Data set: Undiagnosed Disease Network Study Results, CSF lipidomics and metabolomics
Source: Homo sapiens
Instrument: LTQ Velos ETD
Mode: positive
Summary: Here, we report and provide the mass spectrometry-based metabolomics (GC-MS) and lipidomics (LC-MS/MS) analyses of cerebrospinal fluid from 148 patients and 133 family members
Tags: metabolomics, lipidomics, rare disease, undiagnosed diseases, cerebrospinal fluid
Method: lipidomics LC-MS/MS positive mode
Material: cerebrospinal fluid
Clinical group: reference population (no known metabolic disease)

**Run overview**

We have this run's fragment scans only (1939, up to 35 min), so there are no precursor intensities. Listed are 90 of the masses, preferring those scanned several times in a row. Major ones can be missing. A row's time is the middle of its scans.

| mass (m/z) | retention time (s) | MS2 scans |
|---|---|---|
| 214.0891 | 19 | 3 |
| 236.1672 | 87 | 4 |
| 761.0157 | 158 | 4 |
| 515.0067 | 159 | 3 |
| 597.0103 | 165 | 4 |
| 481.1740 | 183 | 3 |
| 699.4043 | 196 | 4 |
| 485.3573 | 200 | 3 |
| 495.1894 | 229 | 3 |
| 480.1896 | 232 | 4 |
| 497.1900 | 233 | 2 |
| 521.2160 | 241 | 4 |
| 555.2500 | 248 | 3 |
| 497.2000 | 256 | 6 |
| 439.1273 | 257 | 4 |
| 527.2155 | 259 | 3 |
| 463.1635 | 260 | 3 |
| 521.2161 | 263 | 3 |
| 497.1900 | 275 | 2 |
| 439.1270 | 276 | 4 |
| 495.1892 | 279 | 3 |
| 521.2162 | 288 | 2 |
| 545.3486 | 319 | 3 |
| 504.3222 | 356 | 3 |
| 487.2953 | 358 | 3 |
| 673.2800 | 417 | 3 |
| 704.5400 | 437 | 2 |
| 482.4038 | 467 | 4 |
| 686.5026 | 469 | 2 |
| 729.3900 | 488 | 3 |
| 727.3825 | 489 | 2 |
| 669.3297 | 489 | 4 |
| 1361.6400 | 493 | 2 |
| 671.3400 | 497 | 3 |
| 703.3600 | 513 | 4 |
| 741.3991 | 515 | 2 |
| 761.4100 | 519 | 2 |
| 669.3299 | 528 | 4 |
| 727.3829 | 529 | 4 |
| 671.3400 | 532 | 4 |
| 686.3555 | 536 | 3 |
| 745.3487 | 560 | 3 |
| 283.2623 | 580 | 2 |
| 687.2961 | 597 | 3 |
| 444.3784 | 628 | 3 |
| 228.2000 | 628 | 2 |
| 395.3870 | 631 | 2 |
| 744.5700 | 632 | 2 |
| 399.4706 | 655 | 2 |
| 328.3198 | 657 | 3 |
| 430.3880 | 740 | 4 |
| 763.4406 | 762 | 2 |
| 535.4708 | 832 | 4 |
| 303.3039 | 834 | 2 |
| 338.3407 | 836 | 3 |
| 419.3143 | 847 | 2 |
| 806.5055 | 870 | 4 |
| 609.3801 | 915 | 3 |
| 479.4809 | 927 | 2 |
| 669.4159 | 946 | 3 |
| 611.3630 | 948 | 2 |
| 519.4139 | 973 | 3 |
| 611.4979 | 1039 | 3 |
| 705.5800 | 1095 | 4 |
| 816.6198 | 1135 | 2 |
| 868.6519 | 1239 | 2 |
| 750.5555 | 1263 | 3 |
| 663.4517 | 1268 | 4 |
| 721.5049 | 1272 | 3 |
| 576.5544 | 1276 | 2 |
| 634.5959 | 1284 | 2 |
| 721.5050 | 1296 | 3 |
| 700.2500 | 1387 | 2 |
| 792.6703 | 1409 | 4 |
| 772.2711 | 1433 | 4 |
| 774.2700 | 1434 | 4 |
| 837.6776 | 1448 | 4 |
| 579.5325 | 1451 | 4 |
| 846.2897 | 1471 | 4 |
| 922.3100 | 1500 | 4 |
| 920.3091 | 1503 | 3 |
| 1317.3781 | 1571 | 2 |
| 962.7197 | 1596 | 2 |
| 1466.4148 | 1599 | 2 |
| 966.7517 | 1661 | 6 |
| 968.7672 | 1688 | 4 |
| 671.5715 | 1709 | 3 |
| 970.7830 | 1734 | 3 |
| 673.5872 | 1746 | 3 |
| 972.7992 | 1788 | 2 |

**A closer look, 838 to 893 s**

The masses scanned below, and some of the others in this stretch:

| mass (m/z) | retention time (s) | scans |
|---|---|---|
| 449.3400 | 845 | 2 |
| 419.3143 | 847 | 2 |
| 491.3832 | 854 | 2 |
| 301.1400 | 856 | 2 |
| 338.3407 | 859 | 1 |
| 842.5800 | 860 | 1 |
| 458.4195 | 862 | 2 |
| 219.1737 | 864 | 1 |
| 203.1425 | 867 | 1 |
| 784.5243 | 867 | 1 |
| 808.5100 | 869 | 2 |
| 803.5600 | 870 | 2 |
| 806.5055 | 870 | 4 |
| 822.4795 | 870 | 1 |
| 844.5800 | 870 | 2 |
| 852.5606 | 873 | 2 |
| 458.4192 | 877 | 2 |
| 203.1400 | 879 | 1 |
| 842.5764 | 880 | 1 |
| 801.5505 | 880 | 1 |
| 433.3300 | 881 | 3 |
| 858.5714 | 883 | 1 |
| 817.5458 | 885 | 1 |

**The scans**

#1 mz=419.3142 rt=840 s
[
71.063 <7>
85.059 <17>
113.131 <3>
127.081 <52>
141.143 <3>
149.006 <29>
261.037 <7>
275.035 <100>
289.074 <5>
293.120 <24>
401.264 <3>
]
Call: Tentative composition C26H43O4+. This scan alone may not settle the call. Some main peaks are unassigned, so the spectrum may be mixed.

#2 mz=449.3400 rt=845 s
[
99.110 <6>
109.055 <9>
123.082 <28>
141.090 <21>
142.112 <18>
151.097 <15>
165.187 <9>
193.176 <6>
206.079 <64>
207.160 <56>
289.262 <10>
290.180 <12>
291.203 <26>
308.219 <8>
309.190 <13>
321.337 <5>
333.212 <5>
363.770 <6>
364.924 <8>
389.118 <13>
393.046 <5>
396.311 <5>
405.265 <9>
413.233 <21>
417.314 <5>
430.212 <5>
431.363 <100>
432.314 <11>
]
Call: Tentative composition C26H45N2O4+. This scan alone may not settle the call. Some main peaks are unassigned, so the spectrum may be mixed.

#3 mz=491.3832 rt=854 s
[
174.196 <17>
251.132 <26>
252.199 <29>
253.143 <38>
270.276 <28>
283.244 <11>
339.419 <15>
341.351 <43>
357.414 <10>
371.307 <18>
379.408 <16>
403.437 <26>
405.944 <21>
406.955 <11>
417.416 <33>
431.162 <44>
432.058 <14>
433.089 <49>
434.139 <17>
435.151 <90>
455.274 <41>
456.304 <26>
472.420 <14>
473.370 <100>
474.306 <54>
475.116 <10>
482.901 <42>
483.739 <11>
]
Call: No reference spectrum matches. Formula: undetermined. Precursor loses H2O to 473.370. By mass alone: 174.196 C9H24N3+.

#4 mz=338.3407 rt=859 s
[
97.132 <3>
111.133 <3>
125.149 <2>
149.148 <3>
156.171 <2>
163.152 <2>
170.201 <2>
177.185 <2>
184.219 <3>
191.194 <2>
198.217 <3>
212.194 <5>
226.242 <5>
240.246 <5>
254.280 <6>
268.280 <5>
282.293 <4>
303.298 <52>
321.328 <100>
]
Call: Tentative composition C22H44NO+. This scan alone may not settle the call. Some main peaks are unassigned, so the spectrum may be mixed.

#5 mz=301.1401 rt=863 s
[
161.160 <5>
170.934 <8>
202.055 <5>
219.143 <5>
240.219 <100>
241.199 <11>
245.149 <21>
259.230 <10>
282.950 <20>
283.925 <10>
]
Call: Tentative composition C16H22NaO4+. This scan alone may not settle the call.

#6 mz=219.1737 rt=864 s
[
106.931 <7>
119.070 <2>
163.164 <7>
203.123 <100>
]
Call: Tentative composition C15H23O+. This scan alone may not settle the call. Some main peaks are unassigned, so the spectrum may be mixed.

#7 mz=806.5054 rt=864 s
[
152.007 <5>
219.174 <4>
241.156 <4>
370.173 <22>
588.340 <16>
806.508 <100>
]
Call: Likely formula C48H69N3O6 ([M+Na]+, ion C48H69N3NaO6+). Estimated probability 0.75. Likely class: Benzene and substituted derivatives. This scan alone may not settle the call.
Fragment ions:
806.508 precursor
152.007 C3H3N3NaO3+

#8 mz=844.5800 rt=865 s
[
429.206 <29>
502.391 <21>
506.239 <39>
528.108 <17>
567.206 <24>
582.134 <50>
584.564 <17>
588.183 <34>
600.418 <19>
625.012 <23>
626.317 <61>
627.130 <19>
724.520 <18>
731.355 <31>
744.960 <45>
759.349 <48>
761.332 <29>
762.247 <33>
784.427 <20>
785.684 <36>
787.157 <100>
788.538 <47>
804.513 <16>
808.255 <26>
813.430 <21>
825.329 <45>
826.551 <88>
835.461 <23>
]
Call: Tentative composition C49H83NO8P+. This scan alone may not settle the call. Some main peaks are unassigned, so the spectrum may be mixed.

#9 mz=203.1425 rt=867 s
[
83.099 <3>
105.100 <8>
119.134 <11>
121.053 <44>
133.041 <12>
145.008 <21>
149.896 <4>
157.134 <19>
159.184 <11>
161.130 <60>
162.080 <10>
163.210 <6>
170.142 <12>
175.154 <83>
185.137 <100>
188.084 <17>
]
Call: Tentative composition C14H19O+. Some main peaks are unassigned, so the spectrum may be mixed.

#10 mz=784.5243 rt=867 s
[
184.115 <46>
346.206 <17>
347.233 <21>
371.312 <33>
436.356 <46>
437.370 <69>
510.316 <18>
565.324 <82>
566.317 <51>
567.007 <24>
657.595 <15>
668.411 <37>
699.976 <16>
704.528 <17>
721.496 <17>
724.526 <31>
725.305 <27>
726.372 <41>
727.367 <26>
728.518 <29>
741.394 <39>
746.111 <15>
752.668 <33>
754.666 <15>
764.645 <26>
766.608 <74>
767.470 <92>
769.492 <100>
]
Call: Appears at about the same time as scan 7, and the two masses fit one molecule, C48H69N3O6, as [M+Na]+ there and [M+H]+ here. So this ion is probably C48H70N3O6+.

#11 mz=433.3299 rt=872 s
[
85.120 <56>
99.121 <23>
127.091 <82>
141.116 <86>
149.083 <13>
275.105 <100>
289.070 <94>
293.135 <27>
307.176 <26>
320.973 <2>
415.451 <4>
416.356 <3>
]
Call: Tentative composition C27H45O4+. This scan alone may not settle the call. Some main peaks are unassigned, so the spectrum may be mixed.

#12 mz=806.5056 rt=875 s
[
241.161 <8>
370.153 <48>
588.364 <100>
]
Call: Likely formula C48H69N3O6 ([M+Na]+, ion C48H69N3NaO6+). Estimated probability 0.75. Likely class: Benzene and substituted derivatives. This scan alone may not settle the call.
Fragment ions:
241.161 C17H21O+

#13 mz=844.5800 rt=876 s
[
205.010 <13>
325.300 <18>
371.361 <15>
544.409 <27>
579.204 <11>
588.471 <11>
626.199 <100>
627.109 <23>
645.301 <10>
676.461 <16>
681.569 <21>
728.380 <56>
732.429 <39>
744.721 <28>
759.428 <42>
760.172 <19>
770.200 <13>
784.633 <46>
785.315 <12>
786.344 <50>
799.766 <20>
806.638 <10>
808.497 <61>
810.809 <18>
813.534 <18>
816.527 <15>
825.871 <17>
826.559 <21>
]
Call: Tentative composition C49H83NO8P+. This scan alone may not settle the call. Some main peaks are unassigned, so the spectrum may be mixed.

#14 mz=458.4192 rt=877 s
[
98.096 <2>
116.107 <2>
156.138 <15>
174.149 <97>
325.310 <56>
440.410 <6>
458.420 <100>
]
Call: Tentative composition C27H56NO4+. This scan alone may not settle the call. Estimated probability 0.89.
Fragment ions:
458.420 precursor
440.410 C27H54NO3+ loss of H2O
325.310 C21H41O2+ loss of C6H15NO2
174.149 C9H20NO2+
156.138 C9H18NO+

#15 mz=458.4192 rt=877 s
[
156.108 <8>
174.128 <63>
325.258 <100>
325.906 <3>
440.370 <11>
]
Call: Tentative composition C27H56NO4+. This scan alone may not settle the call.

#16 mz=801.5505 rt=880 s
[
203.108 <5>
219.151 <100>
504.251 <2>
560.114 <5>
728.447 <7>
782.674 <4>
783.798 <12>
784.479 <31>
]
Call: Tentative composition C48H73N4O6+. This ion alone may not settle the call. Estimated probability 0.73.
Fragment ions:
219.151 C13H19N2O+
203.108 C13H15O2+

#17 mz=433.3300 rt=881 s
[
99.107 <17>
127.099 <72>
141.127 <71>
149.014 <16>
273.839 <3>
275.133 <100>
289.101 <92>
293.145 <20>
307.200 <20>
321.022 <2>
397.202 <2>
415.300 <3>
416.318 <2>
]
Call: Tentative composition C27H45O4+. This scan alone may not settle the call. Some main peaks are unassigned, so the spectrum may be mixed.

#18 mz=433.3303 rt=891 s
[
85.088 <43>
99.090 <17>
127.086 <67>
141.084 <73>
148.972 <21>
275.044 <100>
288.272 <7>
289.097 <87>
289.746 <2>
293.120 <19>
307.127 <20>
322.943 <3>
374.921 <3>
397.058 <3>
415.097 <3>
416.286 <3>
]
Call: Tentative composition C27H45O4+. This scan alone may not settle the call. Some main peaks are unassigned, so the spectrum may be mixed.

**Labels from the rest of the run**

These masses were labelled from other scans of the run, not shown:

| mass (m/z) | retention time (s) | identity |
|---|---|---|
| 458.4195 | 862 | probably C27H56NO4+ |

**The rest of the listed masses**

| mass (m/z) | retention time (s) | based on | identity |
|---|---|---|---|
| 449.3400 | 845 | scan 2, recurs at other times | tentatively C26H45N2O4+ (the spectrum may be mixed) (perhaps background, or a peak's tail) |
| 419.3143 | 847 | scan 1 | tentatively C26H43O4+ (the spectrum may be mixed) |
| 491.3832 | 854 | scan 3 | unlabelled |
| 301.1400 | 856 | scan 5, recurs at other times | tentatively C16H22NaO4+ (perhaps background, or a peak's tail) |
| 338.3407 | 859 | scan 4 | tentatively C22H44NO+ (the spectrum may be mixed) |
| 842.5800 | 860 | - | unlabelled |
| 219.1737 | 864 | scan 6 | tentatively C15H23O+ (the spectrum may be mixed) |
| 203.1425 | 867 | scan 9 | tentatively C14H19O+ (the spectrum may be mixed) |
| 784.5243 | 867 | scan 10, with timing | probably [M+H]+ of the molecule that gives 806.5055 (C48H69N3O6) |
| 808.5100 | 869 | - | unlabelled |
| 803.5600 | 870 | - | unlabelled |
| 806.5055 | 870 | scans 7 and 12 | probably C48H69N3O6 [M+Na]+ |
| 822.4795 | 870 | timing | probably [M+K]+ of the molecule that gives 806.5055 (C48H69N3O6) |
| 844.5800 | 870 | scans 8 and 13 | tentatively C49H83NO8P+ (the spectrum may be mixed) |
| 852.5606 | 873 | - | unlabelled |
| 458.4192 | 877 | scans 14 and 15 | tentatively C27H56NO4+ |
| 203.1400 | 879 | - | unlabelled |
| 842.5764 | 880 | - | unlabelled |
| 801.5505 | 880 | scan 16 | tentatively C48H73N4O6+ |
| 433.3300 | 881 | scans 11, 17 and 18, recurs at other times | tentatively C27H45O4+ (the spectrum may be mixed) (perhaps background, or a peak's tail) |
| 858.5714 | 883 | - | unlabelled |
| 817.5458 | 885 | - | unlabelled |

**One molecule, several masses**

- At 870 s, 3 masses probably come from one molecule, C48H69N3O6: 806.5055 [M+Na]+, 784.5243 [M+H]+ and 822.4795 [M+K]+.